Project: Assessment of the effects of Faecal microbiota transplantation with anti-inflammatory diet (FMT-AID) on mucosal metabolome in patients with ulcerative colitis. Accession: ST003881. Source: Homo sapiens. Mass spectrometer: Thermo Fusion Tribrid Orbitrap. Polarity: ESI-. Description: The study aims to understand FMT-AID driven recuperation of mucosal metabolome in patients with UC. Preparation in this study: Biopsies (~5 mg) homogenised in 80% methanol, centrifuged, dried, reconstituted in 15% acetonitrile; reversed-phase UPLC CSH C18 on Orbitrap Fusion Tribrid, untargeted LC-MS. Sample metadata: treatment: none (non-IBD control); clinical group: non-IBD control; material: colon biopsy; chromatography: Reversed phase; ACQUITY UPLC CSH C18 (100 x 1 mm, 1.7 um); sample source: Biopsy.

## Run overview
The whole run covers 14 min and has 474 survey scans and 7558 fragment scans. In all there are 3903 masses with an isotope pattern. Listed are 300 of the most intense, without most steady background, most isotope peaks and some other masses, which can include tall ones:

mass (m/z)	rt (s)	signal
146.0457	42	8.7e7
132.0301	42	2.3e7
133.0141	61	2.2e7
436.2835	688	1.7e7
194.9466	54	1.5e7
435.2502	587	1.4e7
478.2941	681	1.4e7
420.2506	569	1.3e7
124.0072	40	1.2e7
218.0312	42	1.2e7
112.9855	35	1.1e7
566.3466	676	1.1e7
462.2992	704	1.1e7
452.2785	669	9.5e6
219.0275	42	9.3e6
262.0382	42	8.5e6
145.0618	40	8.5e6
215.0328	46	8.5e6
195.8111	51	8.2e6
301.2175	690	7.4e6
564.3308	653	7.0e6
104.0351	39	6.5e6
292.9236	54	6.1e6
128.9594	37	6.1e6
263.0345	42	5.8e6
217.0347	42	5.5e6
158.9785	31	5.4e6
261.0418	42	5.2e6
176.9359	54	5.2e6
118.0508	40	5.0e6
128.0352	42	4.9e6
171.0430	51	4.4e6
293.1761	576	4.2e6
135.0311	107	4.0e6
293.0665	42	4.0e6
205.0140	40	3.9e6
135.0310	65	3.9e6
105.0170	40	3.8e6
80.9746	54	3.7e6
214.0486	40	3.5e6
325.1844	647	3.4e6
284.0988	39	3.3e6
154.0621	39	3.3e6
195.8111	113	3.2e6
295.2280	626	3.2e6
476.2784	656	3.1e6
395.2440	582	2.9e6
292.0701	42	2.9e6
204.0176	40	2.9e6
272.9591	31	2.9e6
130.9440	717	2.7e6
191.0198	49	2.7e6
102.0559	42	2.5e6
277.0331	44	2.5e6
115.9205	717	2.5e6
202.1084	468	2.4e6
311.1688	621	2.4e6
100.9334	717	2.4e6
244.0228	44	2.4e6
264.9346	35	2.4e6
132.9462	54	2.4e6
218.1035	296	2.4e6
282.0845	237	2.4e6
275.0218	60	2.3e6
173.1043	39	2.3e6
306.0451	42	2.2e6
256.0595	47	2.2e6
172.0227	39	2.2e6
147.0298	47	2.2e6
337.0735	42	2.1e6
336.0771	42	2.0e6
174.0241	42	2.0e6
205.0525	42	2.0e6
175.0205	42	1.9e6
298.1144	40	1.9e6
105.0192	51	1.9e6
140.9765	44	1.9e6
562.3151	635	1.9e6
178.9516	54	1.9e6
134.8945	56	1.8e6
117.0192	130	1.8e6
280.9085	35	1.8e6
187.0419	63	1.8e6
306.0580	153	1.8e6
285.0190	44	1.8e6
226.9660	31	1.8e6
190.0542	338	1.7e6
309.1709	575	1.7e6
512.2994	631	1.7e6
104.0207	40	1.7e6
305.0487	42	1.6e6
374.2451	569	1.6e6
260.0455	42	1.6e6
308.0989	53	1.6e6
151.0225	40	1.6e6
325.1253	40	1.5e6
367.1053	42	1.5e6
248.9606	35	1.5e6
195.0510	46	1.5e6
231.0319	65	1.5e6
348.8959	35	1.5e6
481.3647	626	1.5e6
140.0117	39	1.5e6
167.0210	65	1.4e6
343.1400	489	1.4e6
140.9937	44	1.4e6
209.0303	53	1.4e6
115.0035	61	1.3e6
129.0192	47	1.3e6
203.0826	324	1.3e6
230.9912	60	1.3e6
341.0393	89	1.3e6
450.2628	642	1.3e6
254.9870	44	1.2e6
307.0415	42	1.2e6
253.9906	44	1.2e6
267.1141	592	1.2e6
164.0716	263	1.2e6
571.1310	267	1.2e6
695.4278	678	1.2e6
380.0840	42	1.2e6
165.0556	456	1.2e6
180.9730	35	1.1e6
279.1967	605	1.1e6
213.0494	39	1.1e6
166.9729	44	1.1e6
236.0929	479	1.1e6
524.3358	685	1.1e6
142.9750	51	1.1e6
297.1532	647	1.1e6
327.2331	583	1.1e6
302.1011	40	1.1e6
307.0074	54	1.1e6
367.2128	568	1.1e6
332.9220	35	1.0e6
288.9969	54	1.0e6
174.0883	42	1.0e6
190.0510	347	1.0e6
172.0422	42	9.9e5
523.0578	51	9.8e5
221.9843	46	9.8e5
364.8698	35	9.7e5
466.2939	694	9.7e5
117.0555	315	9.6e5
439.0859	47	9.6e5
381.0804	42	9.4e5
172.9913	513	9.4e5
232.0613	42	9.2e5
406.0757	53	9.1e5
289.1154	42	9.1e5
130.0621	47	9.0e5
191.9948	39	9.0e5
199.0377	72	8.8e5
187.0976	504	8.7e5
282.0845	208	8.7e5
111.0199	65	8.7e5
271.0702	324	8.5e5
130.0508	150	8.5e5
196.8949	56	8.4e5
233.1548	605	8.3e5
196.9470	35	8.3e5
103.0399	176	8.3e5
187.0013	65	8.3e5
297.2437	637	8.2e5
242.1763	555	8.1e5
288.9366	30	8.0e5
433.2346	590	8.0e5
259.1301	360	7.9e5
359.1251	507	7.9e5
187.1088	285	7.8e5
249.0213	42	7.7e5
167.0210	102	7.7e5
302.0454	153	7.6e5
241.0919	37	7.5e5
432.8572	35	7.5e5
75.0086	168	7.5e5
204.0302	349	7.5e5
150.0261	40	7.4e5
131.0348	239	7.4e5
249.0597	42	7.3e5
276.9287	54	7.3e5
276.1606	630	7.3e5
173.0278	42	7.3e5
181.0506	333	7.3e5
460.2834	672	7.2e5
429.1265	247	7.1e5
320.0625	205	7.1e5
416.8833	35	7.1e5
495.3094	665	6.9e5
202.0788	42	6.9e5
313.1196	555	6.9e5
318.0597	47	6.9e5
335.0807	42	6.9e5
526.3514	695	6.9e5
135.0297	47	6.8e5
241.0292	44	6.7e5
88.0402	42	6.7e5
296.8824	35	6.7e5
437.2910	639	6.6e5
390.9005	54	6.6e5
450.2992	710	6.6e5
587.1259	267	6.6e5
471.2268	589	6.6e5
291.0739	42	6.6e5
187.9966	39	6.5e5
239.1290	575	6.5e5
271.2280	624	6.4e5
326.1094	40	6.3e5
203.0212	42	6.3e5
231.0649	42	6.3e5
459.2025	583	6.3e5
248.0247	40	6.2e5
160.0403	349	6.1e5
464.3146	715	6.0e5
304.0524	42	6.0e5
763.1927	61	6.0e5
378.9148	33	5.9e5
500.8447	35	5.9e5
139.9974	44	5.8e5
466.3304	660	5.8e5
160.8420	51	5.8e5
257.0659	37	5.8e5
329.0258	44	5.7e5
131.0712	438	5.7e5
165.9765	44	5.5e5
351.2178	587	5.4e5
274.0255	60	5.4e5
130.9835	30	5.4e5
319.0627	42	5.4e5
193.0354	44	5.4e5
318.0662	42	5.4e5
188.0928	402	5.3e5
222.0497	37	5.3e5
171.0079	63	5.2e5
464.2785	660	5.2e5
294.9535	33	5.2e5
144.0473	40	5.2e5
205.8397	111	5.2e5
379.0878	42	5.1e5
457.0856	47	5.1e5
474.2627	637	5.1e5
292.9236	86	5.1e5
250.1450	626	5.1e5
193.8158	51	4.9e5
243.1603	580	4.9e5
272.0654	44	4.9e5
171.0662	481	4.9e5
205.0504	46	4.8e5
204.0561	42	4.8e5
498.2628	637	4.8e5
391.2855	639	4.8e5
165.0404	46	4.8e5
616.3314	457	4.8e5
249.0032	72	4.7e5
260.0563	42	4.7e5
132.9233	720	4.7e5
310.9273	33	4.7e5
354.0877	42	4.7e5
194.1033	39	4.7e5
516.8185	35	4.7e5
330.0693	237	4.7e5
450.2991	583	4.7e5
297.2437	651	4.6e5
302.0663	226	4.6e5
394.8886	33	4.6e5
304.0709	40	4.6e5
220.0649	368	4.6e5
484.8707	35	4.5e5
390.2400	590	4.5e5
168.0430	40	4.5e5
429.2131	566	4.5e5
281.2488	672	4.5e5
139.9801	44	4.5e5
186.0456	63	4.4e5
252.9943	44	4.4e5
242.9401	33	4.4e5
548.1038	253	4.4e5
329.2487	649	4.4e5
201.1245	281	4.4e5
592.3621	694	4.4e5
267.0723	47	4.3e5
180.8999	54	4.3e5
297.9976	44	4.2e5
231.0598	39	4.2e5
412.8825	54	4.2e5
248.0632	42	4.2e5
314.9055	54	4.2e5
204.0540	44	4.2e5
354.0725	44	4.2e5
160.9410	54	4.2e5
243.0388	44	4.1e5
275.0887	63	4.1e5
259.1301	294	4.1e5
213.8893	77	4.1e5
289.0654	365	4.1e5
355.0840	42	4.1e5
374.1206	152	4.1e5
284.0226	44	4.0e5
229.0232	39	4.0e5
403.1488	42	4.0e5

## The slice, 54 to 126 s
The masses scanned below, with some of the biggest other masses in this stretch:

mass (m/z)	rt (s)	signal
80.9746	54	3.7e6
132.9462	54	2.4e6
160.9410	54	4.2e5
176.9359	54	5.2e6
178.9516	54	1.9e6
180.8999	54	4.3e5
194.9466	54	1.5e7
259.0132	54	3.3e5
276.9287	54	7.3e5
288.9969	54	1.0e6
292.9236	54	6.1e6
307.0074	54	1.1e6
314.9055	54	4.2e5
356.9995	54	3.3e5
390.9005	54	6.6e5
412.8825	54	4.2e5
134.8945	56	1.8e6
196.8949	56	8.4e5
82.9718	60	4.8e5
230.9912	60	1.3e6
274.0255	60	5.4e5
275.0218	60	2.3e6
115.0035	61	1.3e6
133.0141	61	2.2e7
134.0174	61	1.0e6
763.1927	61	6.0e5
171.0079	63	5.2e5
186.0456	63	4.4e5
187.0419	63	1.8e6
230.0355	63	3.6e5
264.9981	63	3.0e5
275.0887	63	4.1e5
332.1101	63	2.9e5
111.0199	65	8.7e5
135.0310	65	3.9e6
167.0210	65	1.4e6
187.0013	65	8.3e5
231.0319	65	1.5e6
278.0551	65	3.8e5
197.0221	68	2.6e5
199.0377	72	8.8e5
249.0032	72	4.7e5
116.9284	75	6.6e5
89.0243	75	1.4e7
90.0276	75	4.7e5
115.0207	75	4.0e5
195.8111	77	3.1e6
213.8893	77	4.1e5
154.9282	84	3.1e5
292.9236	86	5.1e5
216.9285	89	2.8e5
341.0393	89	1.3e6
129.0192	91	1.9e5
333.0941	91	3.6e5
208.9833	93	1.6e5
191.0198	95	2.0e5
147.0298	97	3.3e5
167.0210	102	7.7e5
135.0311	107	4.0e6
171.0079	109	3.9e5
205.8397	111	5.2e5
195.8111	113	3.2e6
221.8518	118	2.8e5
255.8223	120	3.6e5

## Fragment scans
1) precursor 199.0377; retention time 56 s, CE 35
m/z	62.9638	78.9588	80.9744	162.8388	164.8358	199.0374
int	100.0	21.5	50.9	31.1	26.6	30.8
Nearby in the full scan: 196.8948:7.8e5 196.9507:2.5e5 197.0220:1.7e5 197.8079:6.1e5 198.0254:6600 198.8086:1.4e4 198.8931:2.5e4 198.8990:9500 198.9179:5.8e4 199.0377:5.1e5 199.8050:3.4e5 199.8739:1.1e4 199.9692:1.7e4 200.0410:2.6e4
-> Likely formula C5H13O6P ([M-H]-, ion C5H12O6P-). Confidence 0.74.
Ranked candidates for C5H13O6P [M-H]-: OCC(CO)(CO)COP(O)O 0.19; [(2R,3S)-2,3,4-trihydroxypentyl] dihydrogen phosphite, CC(O)C(O)C(O)COP(O)O 0.06; other 0.75

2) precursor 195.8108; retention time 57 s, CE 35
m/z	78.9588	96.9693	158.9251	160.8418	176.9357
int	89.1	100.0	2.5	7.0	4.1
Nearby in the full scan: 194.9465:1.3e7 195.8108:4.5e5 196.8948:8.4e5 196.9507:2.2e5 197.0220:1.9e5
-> Reads as inorganic or metal-containing ion. Confidence 0.80.

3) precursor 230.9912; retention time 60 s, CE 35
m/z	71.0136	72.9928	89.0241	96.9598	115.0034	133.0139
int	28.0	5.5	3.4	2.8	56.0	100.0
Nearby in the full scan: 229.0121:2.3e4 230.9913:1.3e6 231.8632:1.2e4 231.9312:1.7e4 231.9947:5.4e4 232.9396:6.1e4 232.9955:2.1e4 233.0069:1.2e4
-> Likely formula C4H9O9P ([M-H]-, ion C4H8O9P-). Confidence 0.86.

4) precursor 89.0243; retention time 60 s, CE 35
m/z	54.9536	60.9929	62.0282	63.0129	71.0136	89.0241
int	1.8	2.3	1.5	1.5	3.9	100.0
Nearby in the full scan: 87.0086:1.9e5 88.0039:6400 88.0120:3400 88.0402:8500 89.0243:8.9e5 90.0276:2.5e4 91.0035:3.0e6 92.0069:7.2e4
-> Likely formula C3H6O3 ([M-H]-, ion C3H5O3-). Confidence 0.71.
Ranked candidates for C3H6O3 [M-H]-: Dihydroxyacetone, O=C(CO)CO 0.18; other 0.82

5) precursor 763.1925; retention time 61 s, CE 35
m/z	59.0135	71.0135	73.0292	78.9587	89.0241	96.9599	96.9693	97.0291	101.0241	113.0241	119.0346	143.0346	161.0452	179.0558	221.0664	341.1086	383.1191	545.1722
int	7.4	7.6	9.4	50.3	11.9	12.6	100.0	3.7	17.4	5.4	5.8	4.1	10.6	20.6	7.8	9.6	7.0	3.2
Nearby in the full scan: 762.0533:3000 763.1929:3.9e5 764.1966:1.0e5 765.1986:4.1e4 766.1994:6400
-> No confident match or formula.

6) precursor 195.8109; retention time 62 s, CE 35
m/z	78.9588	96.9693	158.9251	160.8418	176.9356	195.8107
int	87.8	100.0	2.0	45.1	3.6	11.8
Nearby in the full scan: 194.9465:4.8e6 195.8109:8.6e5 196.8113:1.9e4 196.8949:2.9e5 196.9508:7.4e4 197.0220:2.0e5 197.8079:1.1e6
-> Reads as inorganic or metal-containing ion. Confidence 0.80.

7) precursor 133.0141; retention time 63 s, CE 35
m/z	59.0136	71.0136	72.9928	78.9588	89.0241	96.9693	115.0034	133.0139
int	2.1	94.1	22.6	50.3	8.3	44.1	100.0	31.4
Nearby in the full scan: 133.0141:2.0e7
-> Ion formula C4H5O5-; adduct and structure open. Confidence 1.00.

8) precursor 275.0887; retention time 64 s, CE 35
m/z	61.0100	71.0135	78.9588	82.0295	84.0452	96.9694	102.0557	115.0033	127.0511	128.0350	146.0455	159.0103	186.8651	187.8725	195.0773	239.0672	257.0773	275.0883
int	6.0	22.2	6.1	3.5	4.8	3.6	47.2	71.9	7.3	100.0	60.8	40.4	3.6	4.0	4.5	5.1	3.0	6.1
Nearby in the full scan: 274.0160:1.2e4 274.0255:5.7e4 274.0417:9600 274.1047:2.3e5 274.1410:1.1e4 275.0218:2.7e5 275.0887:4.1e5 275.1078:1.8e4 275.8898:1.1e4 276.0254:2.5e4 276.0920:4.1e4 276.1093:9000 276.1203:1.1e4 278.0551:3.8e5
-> Ion formula C10H15N2O7-; adduct and structure open. Confidence 1.00.

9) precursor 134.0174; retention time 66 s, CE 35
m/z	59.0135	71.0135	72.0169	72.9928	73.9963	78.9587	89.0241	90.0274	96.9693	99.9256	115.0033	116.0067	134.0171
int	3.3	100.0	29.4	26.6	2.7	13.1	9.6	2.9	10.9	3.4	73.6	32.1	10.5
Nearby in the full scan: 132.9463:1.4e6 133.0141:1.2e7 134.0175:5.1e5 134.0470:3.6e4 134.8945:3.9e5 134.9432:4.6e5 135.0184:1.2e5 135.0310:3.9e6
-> Likely formula C4H6O5 ([M-H]-, ion C4H5O5-). What was isolated is the M+1 isotope of that ion. Confidence 0.81.

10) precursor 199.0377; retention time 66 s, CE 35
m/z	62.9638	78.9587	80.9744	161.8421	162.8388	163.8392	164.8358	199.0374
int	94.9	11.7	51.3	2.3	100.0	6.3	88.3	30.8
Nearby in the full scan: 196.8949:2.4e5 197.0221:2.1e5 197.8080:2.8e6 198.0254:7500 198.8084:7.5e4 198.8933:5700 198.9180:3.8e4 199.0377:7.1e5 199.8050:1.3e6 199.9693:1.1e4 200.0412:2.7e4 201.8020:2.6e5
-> Likely formula C5H13O6P ([M-H]-, ion C5H12O6P-).

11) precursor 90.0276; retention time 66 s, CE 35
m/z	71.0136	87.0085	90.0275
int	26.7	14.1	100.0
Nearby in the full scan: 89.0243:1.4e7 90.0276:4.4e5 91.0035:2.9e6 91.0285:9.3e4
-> [M-H]- of C3H6O3; best candidate, uncertain: Lactic acid, CC(O)C(=O)O. What was isolated is the M+1 isotope of that ion. Confidence 0.64.

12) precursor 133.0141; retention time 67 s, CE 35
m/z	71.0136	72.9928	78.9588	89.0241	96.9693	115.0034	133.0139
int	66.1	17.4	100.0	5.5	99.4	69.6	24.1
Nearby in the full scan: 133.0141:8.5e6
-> Ion formula C4H5O5-; adduct and structure open. Some main peaks are unassigned, so the spectrum may be mixed.

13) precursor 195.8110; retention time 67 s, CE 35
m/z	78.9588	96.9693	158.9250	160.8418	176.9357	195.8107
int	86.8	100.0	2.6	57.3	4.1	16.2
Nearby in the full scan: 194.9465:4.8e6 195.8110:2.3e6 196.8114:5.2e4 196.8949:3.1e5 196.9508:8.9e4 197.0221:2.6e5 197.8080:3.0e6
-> Reads as inorganic or metal-containing ion. Confidence 0.80.

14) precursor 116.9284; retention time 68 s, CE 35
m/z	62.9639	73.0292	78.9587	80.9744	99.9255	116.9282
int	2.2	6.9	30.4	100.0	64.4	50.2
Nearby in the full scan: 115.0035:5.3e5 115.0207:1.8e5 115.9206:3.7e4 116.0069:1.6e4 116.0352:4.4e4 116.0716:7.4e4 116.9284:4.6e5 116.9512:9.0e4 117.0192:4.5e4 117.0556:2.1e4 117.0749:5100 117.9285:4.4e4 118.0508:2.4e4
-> Reads as inorganic or metal-containing ion. Confidence 0.80.

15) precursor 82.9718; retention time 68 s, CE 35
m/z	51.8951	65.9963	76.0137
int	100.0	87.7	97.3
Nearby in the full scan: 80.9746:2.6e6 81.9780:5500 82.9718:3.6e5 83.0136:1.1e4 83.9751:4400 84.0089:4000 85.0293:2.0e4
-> Reads as inorganic or metal-containing ion. A better scan would help confirm this. Confidence 0.78.

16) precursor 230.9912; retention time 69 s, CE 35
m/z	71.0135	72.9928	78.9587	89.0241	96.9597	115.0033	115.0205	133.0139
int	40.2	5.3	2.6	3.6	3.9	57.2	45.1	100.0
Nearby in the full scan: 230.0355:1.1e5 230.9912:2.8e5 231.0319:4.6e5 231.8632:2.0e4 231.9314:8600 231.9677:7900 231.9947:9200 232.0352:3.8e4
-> Likely formula C4H9O9P ([M-H]-, ion C4H8O9P-). Confidence 0.84. The spectrum may be mixed.

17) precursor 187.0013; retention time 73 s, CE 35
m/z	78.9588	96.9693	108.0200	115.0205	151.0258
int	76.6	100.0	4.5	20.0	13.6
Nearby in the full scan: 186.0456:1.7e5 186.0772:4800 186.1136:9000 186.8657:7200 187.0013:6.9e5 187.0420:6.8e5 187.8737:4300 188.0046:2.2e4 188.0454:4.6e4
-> Likely formula C3H9O7P ([M-H]-, ion C3H8O7P-). Confidence 0.99.
Ranked candidates for C3H9O7P [M-H]-: [(2R)-2,3,3-trihydroxypropyl] dihydrogen phosphate, O=P(O)(O)OCC(O)C(O)O 0.32; 1,2,3-trihydroxypropyl dihydrogen phosphate, O=P(O)(O)OC(O)C(O)CO 0.11; 2,2,3-trihydroxypropyl dihydrogen phosphate, O=P(O)(O)OCC(O)(O)CO 0.06; CC(O)C(O)(O)OP(=O)(O)O (in silico) 0.03; other 0.48

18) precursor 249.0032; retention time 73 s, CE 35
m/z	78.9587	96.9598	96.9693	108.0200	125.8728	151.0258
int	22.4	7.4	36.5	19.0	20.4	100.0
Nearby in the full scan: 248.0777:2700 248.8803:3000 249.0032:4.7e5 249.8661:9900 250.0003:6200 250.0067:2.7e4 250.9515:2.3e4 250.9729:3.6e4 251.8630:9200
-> Level 4: C5H7N4O6P | [M-H]-.

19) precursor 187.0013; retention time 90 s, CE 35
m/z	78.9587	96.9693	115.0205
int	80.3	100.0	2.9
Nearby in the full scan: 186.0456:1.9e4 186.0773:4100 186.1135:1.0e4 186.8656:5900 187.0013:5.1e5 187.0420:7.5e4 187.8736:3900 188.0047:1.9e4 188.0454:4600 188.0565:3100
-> Likely formula C3H9O7P ([M-H]-, ion C3H8O7P-). Confidence 0.99.
Ranked candidates for C3H9O7P [M-H]-: [(2R)-2,3,3-trihydroxypropyl] dihydrogen phosphate, O=P(O)(O)OCC(O)C(O)O 0.32; 1,2,3-trihydroxypropyl dihydrogen phosphate, O=P(O)(O)OC(O)C(O)CO 0.11; 2,2,3-trihydroxypropyl dihydrogen phosphate, O=P(O)(O)OCC(O)(O)CO 0.06; CC(O)C(O)(O)OP(=O)(O)O (in silico) 0.03; other 0.48

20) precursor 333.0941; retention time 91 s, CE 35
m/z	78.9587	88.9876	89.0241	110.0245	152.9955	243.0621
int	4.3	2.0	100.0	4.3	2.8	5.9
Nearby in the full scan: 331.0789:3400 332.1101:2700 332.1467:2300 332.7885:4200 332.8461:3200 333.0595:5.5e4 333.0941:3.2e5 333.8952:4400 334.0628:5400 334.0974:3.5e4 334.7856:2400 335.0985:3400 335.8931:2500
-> Ion formula probably C12H17N2O9-. Confidence 0.60.

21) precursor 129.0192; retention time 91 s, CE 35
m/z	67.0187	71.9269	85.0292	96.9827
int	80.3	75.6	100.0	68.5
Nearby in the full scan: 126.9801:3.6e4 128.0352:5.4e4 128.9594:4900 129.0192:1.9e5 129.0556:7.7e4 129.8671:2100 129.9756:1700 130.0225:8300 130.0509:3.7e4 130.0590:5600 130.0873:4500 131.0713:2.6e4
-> Ion formula C5H5O4-; adduct and structure open. Confidence 1.00.

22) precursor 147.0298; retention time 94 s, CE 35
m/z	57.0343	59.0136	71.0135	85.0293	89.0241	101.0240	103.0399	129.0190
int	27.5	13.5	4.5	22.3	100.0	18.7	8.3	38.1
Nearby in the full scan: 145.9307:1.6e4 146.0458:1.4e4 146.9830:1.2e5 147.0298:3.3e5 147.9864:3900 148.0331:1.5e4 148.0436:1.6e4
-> Ion formula C5H7O5-; adduct and structure open. Confidence 1.00.

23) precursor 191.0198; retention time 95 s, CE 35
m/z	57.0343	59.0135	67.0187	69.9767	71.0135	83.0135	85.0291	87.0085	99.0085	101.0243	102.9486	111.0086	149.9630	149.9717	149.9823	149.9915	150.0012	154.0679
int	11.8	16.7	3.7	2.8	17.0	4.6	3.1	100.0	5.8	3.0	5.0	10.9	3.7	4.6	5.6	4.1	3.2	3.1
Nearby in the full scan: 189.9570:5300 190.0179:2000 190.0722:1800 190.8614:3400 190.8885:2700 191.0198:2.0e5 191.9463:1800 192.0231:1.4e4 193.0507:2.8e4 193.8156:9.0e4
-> Likely formula C6H8O7 ([M-H]-, ion C6H7O7-). Confidence 0.97.
Ranked candidates for C6H8O7 [M-H]-: O=C(O)C(=O)C(=O)C(O)C(O)CO 0.38; other 0.62

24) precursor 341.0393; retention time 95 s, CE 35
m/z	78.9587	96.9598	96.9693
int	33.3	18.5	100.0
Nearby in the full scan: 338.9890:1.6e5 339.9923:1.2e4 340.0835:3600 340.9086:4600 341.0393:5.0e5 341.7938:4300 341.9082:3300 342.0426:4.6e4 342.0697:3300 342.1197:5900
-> Reads as inorganic or metal-containing ion. Confidence 0.80.

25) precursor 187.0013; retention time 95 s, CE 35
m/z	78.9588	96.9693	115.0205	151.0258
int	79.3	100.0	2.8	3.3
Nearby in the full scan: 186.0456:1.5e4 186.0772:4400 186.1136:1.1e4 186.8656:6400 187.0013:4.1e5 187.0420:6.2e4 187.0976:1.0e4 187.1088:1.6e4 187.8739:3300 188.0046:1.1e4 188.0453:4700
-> Likely formula C3H9O7P ([M-H]-, ion C3H8O7P-). Confidence 0.99.
Ranked candidates for C3H9O7P [M-H]-: [(2R)-2,3,3-trihydroxypropyl] dihydrogen phosphate, O=P(O)(O)OCC(O)C(O)O 0.32; 1,2,3-trihydroxypropyl dihydrogen phosphate, O=P(O)(O)OC(O)C(O)CO 0.11; 2,2,3-trihydroxypropyl dihydrogen phosphate, O=P(O)(O)OCC(O)(O)CO 0.06; CC(O)C(O)(O)OP(=O)(O)O (in silico) 0.03; other 0.48

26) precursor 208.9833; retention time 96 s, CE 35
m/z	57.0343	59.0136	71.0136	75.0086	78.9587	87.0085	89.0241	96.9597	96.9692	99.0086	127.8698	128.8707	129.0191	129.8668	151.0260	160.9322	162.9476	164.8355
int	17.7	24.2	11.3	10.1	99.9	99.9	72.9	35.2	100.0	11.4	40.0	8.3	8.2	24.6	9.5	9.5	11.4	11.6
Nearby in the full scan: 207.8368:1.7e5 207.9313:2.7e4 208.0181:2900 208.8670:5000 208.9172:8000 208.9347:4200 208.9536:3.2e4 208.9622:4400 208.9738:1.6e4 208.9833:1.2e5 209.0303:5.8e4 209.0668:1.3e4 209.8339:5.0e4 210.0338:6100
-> Likely formula C3H9O7P ([M+Na-2H]-, ion C3H7NaO7P-). This ion alone may not settle the call. Confidence 0.92.

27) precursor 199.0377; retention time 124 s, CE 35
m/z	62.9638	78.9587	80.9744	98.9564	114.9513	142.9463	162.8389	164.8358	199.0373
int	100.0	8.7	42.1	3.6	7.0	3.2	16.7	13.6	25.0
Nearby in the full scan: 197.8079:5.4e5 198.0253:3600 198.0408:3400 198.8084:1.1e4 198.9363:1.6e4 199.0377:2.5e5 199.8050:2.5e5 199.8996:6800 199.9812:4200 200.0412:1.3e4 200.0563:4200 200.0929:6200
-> Likely formula C5H13O6P ([M-H]-, ion C5H12O6P-). Confidence 0.72.
Ranked candidates for C5H13O6P [M-H]-: OCC(CO)(CO)COP(O)O 0.18; [(2R,3S)-2,3,4-trihydroxypentyl] dihydrogen phosphite, CC(O)C(O)C(O)COP(O)O 0.06; other 0.76

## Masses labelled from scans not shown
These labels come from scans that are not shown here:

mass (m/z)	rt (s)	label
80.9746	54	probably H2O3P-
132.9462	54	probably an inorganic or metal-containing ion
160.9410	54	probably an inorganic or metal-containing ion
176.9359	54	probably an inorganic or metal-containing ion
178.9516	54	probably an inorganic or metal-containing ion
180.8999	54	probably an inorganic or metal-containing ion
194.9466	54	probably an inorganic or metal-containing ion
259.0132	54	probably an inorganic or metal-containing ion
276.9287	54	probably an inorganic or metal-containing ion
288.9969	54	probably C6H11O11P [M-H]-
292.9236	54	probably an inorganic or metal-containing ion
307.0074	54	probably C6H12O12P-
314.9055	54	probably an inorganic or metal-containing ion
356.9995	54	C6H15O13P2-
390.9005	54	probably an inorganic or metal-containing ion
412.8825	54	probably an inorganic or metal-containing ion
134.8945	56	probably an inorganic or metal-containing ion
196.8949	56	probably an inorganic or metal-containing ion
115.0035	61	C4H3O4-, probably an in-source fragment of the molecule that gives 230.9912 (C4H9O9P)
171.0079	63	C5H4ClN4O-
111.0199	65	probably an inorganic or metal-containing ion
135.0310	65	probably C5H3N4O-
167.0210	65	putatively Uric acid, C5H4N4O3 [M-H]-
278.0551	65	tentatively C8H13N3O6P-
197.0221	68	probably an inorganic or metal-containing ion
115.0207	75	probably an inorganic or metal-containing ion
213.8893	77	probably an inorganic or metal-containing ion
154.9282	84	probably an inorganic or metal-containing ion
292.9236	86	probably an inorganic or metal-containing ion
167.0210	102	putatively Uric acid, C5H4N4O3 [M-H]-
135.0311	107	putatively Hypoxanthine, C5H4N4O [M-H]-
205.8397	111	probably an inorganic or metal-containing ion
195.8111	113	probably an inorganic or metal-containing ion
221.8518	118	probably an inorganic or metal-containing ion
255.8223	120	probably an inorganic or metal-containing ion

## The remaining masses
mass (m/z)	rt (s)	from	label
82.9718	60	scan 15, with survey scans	probably an isotope peak of 80.9746
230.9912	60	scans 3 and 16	probably C4H9O9P [M-H]-
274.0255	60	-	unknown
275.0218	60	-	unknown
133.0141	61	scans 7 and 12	C4H5O5-
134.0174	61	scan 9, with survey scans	probably an isotope peak of 133.0141
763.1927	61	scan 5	unknown
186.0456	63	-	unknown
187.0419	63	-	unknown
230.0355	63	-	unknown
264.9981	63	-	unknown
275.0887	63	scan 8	C10H15N2O7-
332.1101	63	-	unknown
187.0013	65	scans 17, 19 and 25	probably C3H9O7P [M-H]-
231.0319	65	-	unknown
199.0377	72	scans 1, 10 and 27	probably C5H13O6P [M-H]-
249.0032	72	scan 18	probably C5H7N4O6P [M-H]-
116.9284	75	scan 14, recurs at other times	probably an inorganic or metal-containing ion (perhaps background, or a peak's tail)
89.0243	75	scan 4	probably C3H6O3 [M-H]-
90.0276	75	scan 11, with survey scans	probably an isotope peak of 89.0243
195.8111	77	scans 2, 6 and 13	probably an inorganic or metal-containing ion
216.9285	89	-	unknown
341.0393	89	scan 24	probably an inorganic or metal-containing ion
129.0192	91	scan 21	C5H5O4-
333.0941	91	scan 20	tentatively C12H17N2O9-
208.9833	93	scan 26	probably C3H9O7P [M+Na-2H]-
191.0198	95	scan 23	probably C6H8O7 [M-H]-
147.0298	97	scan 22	C5H7O5-
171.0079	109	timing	probably [M+Cl]- of the molecule that gives 135.0311 (putatively Hypoxanthine)

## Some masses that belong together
- At 60 s, 2 masses probably come from one molecule, C4H9O9P: 230.9912 [M-H]- and 115.0035 fragment.
- At 107 s, 2 masses probably come from one molecule, putatively Hypoxanthine (C5H4N4O): 135.0311 [M-H]- and 171.0079 [M+Cl]-.